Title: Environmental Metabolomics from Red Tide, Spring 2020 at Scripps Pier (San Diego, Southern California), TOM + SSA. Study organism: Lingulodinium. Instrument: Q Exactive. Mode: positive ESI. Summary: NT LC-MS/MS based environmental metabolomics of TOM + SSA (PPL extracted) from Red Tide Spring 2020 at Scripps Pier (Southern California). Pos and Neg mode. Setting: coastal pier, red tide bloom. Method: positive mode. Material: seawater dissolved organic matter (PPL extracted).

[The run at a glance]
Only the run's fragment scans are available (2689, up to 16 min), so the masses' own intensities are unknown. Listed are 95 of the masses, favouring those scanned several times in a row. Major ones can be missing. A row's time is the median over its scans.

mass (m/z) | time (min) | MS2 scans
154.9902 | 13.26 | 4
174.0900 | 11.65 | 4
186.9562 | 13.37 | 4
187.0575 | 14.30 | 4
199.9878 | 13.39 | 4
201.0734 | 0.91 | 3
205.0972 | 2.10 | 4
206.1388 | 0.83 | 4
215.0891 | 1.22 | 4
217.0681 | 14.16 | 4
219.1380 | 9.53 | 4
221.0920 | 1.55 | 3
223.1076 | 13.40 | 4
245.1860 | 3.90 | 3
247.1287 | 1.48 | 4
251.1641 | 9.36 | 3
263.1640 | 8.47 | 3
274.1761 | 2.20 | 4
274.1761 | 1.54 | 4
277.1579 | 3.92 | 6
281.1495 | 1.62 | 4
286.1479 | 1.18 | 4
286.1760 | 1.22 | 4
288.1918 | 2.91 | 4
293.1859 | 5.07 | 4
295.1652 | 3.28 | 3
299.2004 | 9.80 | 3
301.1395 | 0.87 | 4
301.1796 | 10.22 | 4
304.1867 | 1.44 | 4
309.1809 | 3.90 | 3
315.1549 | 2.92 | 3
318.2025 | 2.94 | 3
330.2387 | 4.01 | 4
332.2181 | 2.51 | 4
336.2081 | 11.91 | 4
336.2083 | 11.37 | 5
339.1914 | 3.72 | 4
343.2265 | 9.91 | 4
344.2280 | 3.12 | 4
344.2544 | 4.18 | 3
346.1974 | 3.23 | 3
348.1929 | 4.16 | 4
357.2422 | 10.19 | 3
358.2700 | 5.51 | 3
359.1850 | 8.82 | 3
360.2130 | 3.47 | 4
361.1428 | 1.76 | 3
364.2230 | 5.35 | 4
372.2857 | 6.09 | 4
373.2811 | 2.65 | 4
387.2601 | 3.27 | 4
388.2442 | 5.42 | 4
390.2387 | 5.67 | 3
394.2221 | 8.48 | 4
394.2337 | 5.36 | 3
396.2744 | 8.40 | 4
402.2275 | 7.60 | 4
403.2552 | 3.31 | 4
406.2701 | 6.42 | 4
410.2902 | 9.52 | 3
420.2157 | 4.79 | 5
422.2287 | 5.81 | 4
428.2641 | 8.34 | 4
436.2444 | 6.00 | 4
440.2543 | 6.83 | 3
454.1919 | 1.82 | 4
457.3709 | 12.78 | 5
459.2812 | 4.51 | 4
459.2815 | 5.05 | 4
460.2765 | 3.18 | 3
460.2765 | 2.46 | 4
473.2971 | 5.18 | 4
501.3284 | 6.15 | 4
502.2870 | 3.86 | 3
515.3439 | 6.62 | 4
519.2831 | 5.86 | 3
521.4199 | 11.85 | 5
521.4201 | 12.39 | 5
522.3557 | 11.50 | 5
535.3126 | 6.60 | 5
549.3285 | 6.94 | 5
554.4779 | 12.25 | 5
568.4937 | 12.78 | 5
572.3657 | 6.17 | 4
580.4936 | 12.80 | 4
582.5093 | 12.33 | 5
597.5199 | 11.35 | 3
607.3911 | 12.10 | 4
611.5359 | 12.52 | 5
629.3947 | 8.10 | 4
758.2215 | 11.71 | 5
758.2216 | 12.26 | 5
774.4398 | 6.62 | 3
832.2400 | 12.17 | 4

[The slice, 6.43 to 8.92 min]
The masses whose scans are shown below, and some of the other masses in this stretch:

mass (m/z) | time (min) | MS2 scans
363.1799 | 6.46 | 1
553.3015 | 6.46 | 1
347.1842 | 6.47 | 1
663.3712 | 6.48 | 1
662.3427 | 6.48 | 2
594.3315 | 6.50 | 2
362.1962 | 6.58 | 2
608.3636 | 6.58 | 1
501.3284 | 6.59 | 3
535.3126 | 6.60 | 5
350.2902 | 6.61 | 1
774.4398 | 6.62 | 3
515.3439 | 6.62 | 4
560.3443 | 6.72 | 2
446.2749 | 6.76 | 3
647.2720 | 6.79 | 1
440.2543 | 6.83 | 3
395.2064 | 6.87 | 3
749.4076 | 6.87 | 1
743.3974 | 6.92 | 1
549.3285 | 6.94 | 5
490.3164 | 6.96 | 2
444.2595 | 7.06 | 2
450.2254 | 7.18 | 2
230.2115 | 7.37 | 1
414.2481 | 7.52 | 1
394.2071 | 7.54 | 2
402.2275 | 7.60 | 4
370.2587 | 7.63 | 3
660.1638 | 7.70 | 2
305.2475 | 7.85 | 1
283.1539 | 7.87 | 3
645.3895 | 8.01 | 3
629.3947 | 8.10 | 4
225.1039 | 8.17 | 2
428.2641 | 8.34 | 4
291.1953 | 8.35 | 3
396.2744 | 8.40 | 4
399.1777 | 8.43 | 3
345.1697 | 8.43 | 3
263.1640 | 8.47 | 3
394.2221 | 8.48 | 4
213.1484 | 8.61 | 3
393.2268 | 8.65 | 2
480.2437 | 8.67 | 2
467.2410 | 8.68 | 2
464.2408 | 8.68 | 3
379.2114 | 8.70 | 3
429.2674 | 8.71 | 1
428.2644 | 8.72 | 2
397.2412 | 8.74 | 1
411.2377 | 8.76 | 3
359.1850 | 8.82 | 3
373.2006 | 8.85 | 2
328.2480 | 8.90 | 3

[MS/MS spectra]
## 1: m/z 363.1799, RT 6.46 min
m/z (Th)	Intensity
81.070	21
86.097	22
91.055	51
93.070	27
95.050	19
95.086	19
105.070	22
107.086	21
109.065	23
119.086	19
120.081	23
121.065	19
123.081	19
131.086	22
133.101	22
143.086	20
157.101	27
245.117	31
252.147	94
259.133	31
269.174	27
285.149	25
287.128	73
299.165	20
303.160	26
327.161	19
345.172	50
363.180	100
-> Losses from the precursor: C2H4O2 to 303.160, CH2O2 + H2O to 299.165. Low-mass fragments fit 157.101 C12H13+, 143.086 C11H11+, 133.101 C10H13+, 131.086 C10H11+, 123.081 C8H11O+, 121.065 C8H9O+, 119.086 C9H11+, 109.065 C7H9O+, 107.086 C8H11+, 105.070 C8H9+, 95.086 C7H11+, 95.050 C6H7O+, 93.070 C7H9+, 91.055 C7H7+, 86.097 C5H12N+, 81.070 C6H9+. Often a marker: 91.055 (benzyl or tropylium), 86.097 (leucine or isoleucine immonium); isomers are possible.

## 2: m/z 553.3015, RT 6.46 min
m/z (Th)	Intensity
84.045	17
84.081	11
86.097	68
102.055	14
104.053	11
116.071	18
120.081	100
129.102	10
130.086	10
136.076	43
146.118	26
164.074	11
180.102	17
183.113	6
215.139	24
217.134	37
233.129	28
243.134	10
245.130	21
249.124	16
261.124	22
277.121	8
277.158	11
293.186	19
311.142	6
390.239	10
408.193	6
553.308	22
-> Best ion formula, uncertain: C30H41N4O6+. Estimated probability 0.56.
Peak assignments: 553.308 C30H41N4O6+ precursor; 408.193 C23H26N3O4+; 390.239 C21H32N3O4+; 293.186 C16H25N2O3+; 277.158 C18H19N3+•; 261.124 C14H17N2O3+; 249.124 C13H17N2O3+; 245.130 C14H17N2O2+; 243.134 C11H19N2O4+; 233.129 C13H17N2O2+; 217.134 C13H17N2O+; 215.139 C10H19N2O3+; 183.113 C9H15N2O2+; 180.102 C10H14NO2+; 146.118 C7H16NO2+; 136.076 C8H10NO+; 130.086 C6H12NO2+; 129.102 C6H13N2O+; 116.071 C5H10NO2+; 102.055 C4H8NO2+; 86.097 C5H12N+; 84.081 C5H10N+; 84.045 C4H6NO+

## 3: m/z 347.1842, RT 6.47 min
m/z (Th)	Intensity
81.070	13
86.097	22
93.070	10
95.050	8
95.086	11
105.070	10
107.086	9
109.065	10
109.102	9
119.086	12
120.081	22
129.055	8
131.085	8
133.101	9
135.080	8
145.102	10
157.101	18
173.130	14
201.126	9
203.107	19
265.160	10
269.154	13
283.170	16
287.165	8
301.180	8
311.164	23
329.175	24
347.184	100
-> Losses from the precursor: H2O to 329.175, 2 H2O to 311.164, CH2O2 + H2O to 283.170, C6H10O4 to 201.126. Low-mass fragments fit 157.101 C12H13+, 145.102 C11H13+, 135.080 C9H11O+, 133.101 C10H13+, 131.085 C10H11+, 129.055 C6H9O3+, 119.086 C9H11+, 109.102 C8H13+, 109.065 C7H9O+, 107.086 C8H11+, 105.070 C8H9+, 95.086 C7H11+, 95.050 C6H7O+, 93.070 C7H9+, 86.097 C5H12N+, 81.070 C6H9+. Often a marker: 86.097 (leucine or isoleucine immonium); isomers are possible.

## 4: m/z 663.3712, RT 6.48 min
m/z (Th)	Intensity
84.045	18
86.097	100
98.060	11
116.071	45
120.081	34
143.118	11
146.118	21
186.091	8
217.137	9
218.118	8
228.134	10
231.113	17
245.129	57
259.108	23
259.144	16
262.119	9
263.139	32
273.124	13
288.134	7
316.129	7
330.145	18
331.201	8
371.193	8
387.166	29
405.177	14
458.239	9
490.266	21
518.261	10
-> Low-mass fragments fit 146.118 C7H16NO2+, 143.118 C7H15N2O+, 116.071 C5H10NO2+, 98.060 C5H8NO+, 86.097 C5H12N+, 84.045 C4H6NO+. Often a marker: 86.097 (leucine or isoleucine immonium), 84.045 (glutamate or glutamine fragment); isomers are possible. Candidate ion formulas, none certain: C32H51N6O9+ 0.10.

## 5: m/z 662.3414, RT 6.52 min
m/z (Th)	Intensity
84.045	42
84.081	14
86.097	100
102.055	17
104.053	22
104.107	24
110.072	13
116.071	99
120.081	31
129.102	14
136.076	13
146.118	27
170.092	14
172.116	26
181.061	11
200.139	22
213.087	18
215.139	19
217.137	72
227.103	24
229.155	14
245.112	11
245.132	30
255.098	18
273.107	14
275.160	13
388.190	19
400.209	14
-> C29H52N5O10S+; most likely C29H51N5O10S as [M+H]+. No structure assigned. Estimated probability 0.76.
Peak assignments: 400.209 C18H30N3O7+; 388.190 C17H30N3O5S+; 275.160 C12H23N2O5+; 255.098 C11H15N2O5+; 245.112 C8H15N5O4+•; 229.155 C11H21N2O3+; 227.103 C10H15N2O4+; 217.137 C10H21N2OS+; 215.139 C10H19N2O3+; 213.087 C9H13N2O4+; 200.139 C9H18N3O2+; 181.061 C8H9N2O3+; 172.116 C9H18NS+; 170.092 C7H12N3O2+; 146.118 C7H16NO2+; 136.076 C8H10NO+; 129.102 C6H13N2O+; 116.071 C5H10NO2+; 110.072 C5H8N3+; 104.107 C5H14NO+; 104.053 C4H10NS+; 102.055 C4H8NO2+; 86.097 C5H12N+; 84.081 C5H10N+; 84.045 C4H6NO+

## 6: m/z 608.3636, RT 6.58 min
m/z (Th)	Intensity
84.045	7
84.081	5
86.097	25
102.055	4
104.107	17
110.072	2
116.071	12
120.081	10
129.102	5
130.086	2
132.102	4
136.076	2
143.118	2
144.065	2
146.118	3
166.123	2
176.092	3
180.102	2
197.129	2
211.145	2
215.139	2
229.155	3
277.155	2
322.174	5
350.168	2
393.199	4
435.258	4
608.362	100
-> C28H51N5NaO8+; most likely C28H51N5O8 as [M+Na]+. No structure assigned. Another ion of the same compound would help confirm this. Estimated probability 0.84.
Peak assignments: 608.362 C28H51N5NaO8+ precursor; 435.258 C20H36N4NaO5+; 350.168 C12H24N5O7+; 322.174 C14H25N3NaO4+; 277.155 C15H21N2O3+; 229.155 C11H21N2O3+; 215.139 C10H19N2O3+; 211.145 C11H19N2O2+; 197.129 C10H17N2O2+; 180.102 C10H14NO2+; 176.092 C7H14NO4+; 166.123 C10H16NO+; 146.118 C7H16NO2+; 144.065 C6H10NO3+; 143.118 C7H15N2O+; 136.076 C8H10NO+; 132.102 C6H14NO2+; 130.086 C6H12NO2+; 129.102 C6H13N2O+; 116.071 C5H10NO2+; 110.072 C5H8N3+; 104.107 C5H14NO+; 102.055 C4H8NO2+; 86.097 C5H12N+; 84.081 C5H10N+; 84.045 C4H6NO+

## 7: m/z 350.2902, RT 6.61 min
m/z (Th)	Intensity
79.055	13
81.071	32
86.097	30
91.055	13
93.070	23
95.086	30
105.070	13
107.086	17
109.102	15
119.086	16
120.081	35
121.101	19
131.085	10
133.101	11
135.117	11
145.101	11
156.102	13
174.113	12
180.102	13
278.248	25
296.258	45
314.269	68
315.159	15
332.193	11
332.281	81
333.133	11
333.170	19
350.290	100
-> Best ion formula, uncertain: C18H40NO5+. Estimated probability 0.80.
Peak assignments: 350.290 C18H40NO5+ precursor; 314.269 C18H36NO3+ loss of 2 H2O; 296.258 C18H34NO2+ loss of 3 H2O; 278.248 C18H32NO+; 174.113 C8H16NO3+; 156.102 C8H14NO2+; 145.101 C11H13+; 135.117 C10H15+; 133.101 C10H13+; 131.085 C10H11+; 121.101 C9H13+; 119.086 C9H11+; 109.102 C8H13+; 107.086 C8H11+; 105.070 C8H9+; 95.086 C7H11+; 93.070 C7H9+; 91.055 C7H7+; 86.097 C5H12N+; 81.071 C6H9+; 79.055 C6H7+

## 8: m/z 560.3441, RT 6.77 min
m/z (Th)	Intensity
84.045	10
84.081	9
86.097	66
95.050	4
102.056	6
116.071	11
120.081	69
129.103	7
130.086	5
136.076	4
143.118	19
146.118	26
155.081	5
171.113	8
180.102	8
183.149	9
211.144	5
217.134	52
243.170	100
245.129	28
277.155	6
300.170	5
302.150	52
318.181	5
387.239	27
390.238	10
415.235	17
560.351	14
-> C29H46N5O6+; most likely C29H45N5O6 as [M+H]+. No structure assigned. Estimated probability 0.84.
Peak assignments: 560.351 C29H46N5O6+ precursor; 415.235 C22H31N4O4+; 390.238 C21H32N3O4+; 387.239 C21H31N4O3+; 318.181 C17H24N3O3+; 302.150 C16H20N3O3+; 300.170 C17H22N3O2+; 277.155 C15H21N2O3+; 245.129 C14H17N2O2+; 243.170 C12H23N2O3+; 217.134 C13H17N2O+; 211.144 C11H19N2O2+; 183.149 C10H19N2O+; 180.102 C10H14NO2+; 171.113 C8H15N2O2+; 155.081 C7H11N2O2+; 146.118 C7H16NO2+; 143.118 C7H15N2O+; 136.076 C8H10NO+; 130.086 C6H12NO2+; 129.103 C6H13N2O+; 116.071 C5H10NO2+; 102.056 C4H8NO2+; 95.050 C6H7O+; 86.097 C5H12N+; 84.081 C5H10N+; 84.045 C4H6NO+

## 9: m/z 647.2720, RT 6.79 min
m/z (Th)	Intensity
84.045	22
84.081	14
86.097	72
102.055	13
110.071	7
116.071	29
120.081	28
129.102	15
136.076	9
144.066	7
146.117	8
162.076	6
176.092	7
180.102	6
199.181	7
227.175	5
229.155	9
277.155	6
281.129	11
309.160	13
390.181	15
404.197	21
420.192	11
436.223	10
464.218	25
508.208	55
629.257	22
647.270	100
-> Low-mass fragments fit 146.117 C7H16NO2+, 144.066 C6H10NO3+, 136.076 C8H10NO+, 129.102 C6H13N2O+, 116.071 C5H10NO2+, 110.071 C5H8N3+, 102.055 C4H8NO2+, 86.097 C5H12N+, 84.081 C5H10N+, 84.045 C4H6NO+. Often a marker: 86.097 (leucine or isoleucine immonium), 84.081 (lysine or pipecolate immonium), 84.045 (glutamate or glutamine fragment); isomers are possible.

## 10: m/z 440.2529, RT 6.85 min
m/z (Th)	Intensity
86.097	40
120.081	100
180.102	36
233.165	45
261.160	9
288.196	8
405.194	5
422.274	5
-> Tentatively COC(=O)C(Cc1ccccc1)NC(=O)C(CC(C)C)NC(=O)C(N)Cc1ccccc1 or a related isomer (C25H33N3O4, [M+H]+). Estimated probability 0.52.
Peak assignments: 288.196 C18H26NO2+; 261.160 C15H21N2O2+; 233.165 C14H21N2O+; 180.102 C10H14NO2+; 86.097 C5H12N+
Ranked candidates for C25H33N3O4 [M+H]+: COC(=O)C(Cc1ccccc1)NC(=O)C(CC(C)C)NC(=O)C(N)Cc1ccccc1: 0.24; COC(=O)C(Cc1ccccc1)NC(=O)C(Cc1ccccc1)NC(=O)C(N)CC(C)C (in silico): 0.06; something else: 0.70

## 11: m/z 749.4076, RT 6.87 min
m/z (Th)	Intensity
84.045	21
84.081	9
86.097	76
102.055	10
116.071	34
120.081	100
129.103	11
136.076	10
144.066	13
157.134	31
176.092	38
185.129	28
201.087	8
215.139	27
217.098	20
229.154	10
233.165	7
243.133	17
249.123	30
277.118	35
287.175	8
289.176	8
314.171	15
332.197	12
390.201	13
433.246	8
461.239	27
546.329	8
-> Low-mass fragments fit 157.134 C8H17N2O+, 144.066 C6H10NO3+, 136.076 C8H10NO+, 129.103 C6H13N2O+, 116.071 C5H10NO2+, 102.055 C4H8NO2+, 86.097 C5H12N+, 84.045 C4H6NO+. Often a marker: 86.097 (leucine or isoleucine immonium), 84.045 (glutamate or glutamine fragment); isomers are possible. Candidate ion formulas, none certain: C36H57N6O11+ 0.11.

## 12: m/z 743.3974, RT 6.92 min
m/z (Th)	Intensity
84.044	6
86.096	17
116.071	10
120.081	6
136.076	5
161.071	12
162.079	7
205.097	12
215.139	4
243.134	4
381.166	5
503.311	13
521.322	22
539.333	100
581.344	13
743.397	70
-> Low-mass fragments fit 116.071 C5H10NO2+, 86.096 C5H12N+, 84.044 C4H6NO+. Often a marker: 86.096 (leucine or isoleucine immonium); isomers are possible.

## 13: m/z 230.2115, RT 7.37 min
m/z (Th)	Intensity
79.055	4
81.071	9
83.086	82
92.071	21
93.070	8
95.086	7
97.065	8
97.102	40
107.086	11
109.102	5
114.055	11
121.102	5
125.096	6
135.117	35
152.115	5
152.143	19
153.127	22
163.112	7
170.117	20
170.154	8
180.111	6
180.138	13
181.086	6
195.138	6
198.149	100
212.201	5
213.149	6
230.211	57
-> Composition C13H28NO2+; not identified further. Estimated probability 1.00.
Peak assignments: 230.211 C13H28NO2+ precursor; 212.201 C13H26NO+ loss of H2O; 170.154 C10H20NO+ loss of C3H8O; 153.127 C10H17O+; 152.143 C10H18N+; 135.117 C10H15+; 125.096 C8H13O+; 121.102 C9H13+; 109.102 C8H13+; 107.086 C8H11+; 97.102 C7H13+; 97.065 C6H9O+; 95.086 C7H11+; 93.070 C7H9+; 92.071 C3H10NO2+; 83.086 C6H11+; 81.071 C6H9+; 79.055 C6H7+

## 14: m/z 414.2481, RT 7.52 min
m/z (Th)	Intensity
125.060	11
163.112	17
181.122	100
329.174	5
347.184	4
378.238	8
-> C21H36NO7+; most likely C21H32O7 as [M+NH4]+. No structure assigned. Estimated probability 0.74.
Peak assignments: 329.174 C20H25O4+; 181.122 C11H17O2+; 163.112 C11H15O+; 125.060 C7H9O2+

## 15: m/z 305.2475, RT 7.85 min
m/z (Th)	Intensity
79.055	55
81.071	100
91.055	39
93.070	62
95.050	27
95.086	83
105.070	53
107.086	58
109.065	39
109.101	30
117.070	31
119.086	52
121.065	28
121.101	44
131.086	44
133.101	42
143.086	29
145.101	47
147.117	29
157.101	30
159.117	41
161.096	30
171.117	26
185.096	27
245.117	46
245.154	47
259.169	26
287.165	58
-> C20H33O2+; most likely C20H32O2 as [M+H]+. No structure assigned. Estimated probability 0.94.
Peak assignments: 161.096 C11H13O+; 159.117 C12H15+; 157.101 C12H13+; 147.117 C11H15+; 145.101 C11H13+; 143.086 C11H11+; 133.101 C10H13+; 131.086 C10H11+; 121.101 C9H13+; 121.065 C8H9O+; 119.086 C9H11+; 117.070 C9H9+; 109.101 C8H13+; 109.065 C7H9O+; 107.086 C8H11+; 105.070 C8H9+; 95.086 C7H11+; 95.050 C6H7O+; 93.070 C7H9+; 91.055 C7H7+; 81.071 C6H9+; 79.055 C6H7+

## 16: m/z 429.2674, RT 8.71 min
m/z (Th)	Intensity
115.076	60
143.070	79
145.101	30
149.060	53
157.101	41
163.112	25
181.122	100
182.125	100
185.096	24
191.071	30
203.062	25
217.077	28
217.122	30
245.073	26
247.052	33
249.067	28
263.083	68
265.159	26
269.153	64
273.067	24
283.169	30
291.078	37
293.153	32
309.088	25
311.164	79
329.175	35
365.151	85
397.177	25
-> C22H38NO7+; most likely C22H34O7 as [M+NH4]+. No structure assigned. The selected precursor is its M+1 isotope peak. Estimated probability 0.77.

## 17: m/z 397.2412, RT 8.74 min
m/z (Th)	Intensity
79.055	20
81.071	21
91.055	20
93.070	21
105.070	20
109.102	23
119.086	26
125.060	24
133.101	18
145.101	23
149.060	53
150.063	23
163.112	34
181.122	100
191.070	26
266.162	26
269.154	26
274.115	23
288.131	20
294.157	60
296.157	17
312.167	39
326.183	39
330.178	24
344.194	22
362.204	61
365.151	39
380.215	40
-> Best ion formula, uncertain: C21H34NO6+. The selected precursor is its M+1 isotope peak. Estimated probability 0.68.

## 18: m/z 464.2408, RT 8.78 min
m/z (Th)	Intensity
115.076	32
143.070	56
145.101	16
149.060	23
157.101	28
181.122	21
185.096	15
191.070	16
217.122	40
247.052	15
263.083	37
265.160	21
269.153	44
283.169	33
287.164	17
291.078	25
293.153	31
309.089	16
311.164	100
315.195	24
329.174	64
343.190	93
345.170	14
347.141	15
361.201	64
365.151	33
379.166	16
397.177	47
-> Candidate ion formulas, none certain: C21H39NO8P+ 0.68. Top candidate: [M+H]+ of C21H38NO8P. If C21H39NO8P+: assigned product ions: 397.177 C20H30O6P+, 365.151 C19H26O5P+, 361.201 C21H29O5+, 347.141 C19H24O4P+, 345.170 C20H25O5+, 329.174 C20H25O4+, 315.195 C20H27O3+, 311.164 C20H23O3+, 287.164 C18H23O3+, 283.169 C19H23O2+, 269.153 C18H21O2+, 265.160 C19H21O+, 247.052 C13H12O3P+, 217.122 C14H17O2+, 191.070 C11H11O3+, 185.096 C13H13O+, 181.122 C11H17O2+, 157.101 C12H13+, 149.060 C9H9O2+, 145.101 C11H13+, 143.070 C7H11O3+, 115.076 C6H11O2+.

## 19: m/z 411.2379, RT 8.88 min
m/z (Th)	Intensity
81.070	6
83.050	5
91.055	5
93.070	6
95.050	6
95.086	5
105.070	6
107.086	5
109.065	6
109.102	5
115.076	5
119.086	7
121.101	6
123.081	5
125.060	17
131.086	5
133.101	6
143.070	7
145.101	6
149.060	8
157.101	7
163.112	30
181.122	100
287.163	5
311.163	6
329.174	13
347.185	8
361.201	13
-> C22H35O7+; most likely C22H34O7 as [M+H]+. No structure assigned. Estimated probability 0.89.
Peak assignments: 361.201 C21H29O5+; 347.185 C20H27O5+; 329.174 C20H25O4+; 181.122 C11H17O2+; 163.112 C11H15O+; 157.101 C12H13+; 149.060 C9H9O2+; 145.101 C11H13+; 143.070 C7H11O3+; 133.101 C10H13+; 131.086 C10H11+; 125.060 C7H9O2+; 123.081 C8H11O+; 121.101 C9H13+; 119.086 C9H11+; 115.076 C6H11O2+; 109.102 C8H13+; 109.065 C7H9O+; 107.086 C8H11+; 105.070 C8H9+; 95.086 C7H11+; 95.050 C6H7O+; 93.070 C7H9+; 91.055 C7H7+; 83.050 C5H7O+; 81.070 C6H9+

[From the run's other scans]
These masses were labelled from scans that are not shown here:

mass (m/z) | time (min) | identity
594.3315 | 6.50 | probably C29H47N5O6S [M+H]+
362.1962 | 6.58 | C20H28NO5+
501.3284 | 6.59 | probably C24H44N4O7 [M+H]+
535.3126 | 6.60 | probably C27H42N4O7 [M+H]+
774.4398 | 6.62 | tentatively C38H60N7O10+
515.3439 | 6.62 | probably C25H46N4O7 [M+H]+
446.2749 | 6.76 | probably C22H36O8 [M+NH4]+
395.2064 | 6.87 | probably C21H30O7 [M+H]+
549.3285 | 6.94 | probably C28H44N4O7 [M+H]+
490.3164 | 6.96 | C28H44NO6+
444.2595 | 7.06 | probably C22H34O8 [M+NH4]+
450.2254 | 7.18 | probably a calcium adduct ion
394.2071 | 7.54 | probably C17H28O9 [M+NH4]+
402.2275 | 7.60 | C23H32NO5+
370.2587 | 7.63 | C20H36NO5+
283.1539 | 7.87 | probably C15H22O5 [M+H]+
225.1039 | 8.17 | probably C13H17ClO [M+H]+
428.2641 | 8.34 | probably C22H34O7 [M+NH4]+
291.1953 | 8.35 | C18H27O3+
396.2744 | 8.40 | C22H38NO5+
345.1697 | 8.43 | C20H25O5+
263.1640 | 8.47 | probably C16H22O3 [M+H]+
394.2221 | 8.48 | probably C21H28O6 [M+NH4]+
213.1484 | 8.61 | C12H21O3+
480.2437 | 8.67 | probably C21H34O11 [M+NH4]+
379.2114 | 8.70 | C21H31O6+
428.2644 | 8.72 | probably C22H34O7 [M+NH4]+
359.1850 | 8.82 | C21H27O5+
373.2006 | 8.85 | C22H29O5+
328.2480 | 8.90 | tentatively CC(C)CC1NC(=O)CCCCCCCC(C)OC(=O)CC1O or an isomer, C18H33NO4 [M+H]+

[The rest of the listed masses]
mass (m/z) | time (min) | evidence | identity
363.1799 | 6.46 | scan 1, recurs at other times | unassigned (perhaps background, or a peak's tail)
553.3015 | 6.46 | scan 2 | tentatively C30H41N4O6+
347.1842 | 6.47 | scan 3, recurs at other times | unassigned (perhaps background, or a peak's tail)
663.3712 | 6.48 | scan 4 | unassigned
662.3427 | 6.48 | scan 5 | probably C29H51N5O10S [M+H]+
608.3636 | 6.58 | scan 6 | probably C28H51N5O8 [M+Na]+
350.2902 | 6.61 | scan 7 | tentatively C18H40NO5+
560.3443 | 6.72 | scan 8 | probably C29H45N5O6 [M+H]+
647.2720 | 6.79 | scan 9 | unassigned
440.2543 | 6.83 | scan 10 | tentatively COC(=O)C(Cc1ccccc1)NC(=O)C(CC(C)C)NC(=O)C(N)Cc1ccccc1 or an isomer, C25H33N3O4 [M+H]+
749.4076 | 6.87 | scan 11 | unassigned
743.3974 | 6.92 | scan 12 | unassigned
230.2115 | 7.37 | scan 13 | C13H28NO2+
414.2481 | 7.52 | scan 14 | probably C21H32O7 [M+NH4]+
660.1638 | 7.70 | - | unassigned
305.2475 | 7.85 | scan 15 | probably C20H32O2 [M+H]+
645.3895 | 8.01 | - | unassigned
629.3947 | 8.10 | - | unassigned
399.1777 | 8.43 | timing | probably [M+Na]+ of the molecule that gives 394.2221 (C21H28O6)
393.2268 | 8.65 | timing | probably [M+H-H2O]+ of the molecule that gives 428.2644 (C22H34O7)
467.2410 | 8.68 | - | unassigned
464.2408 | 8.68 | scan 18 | unassigned
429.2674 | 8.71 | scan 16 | perhaps an isotope peak of C22H38NO7+
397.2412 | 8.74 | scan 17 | perhaps an isotope peak of C21H34NO6+
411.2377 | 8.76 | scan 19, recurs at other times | probably C22H34O7 [M+H]+ (perhaps background, or a peak's tail)

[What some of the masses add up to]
- At 8.48 min, 2 masses probably come from one molecule, C21H28O6: 394.2221 [M+NH4]+ and 399.1777 [M+Na]+.
- At 8.72 min, 2 masses probably come from one molecule, C22H34O7: 428.2644 [M+NH4]+ and 393.2268 [M+H-H2O]+.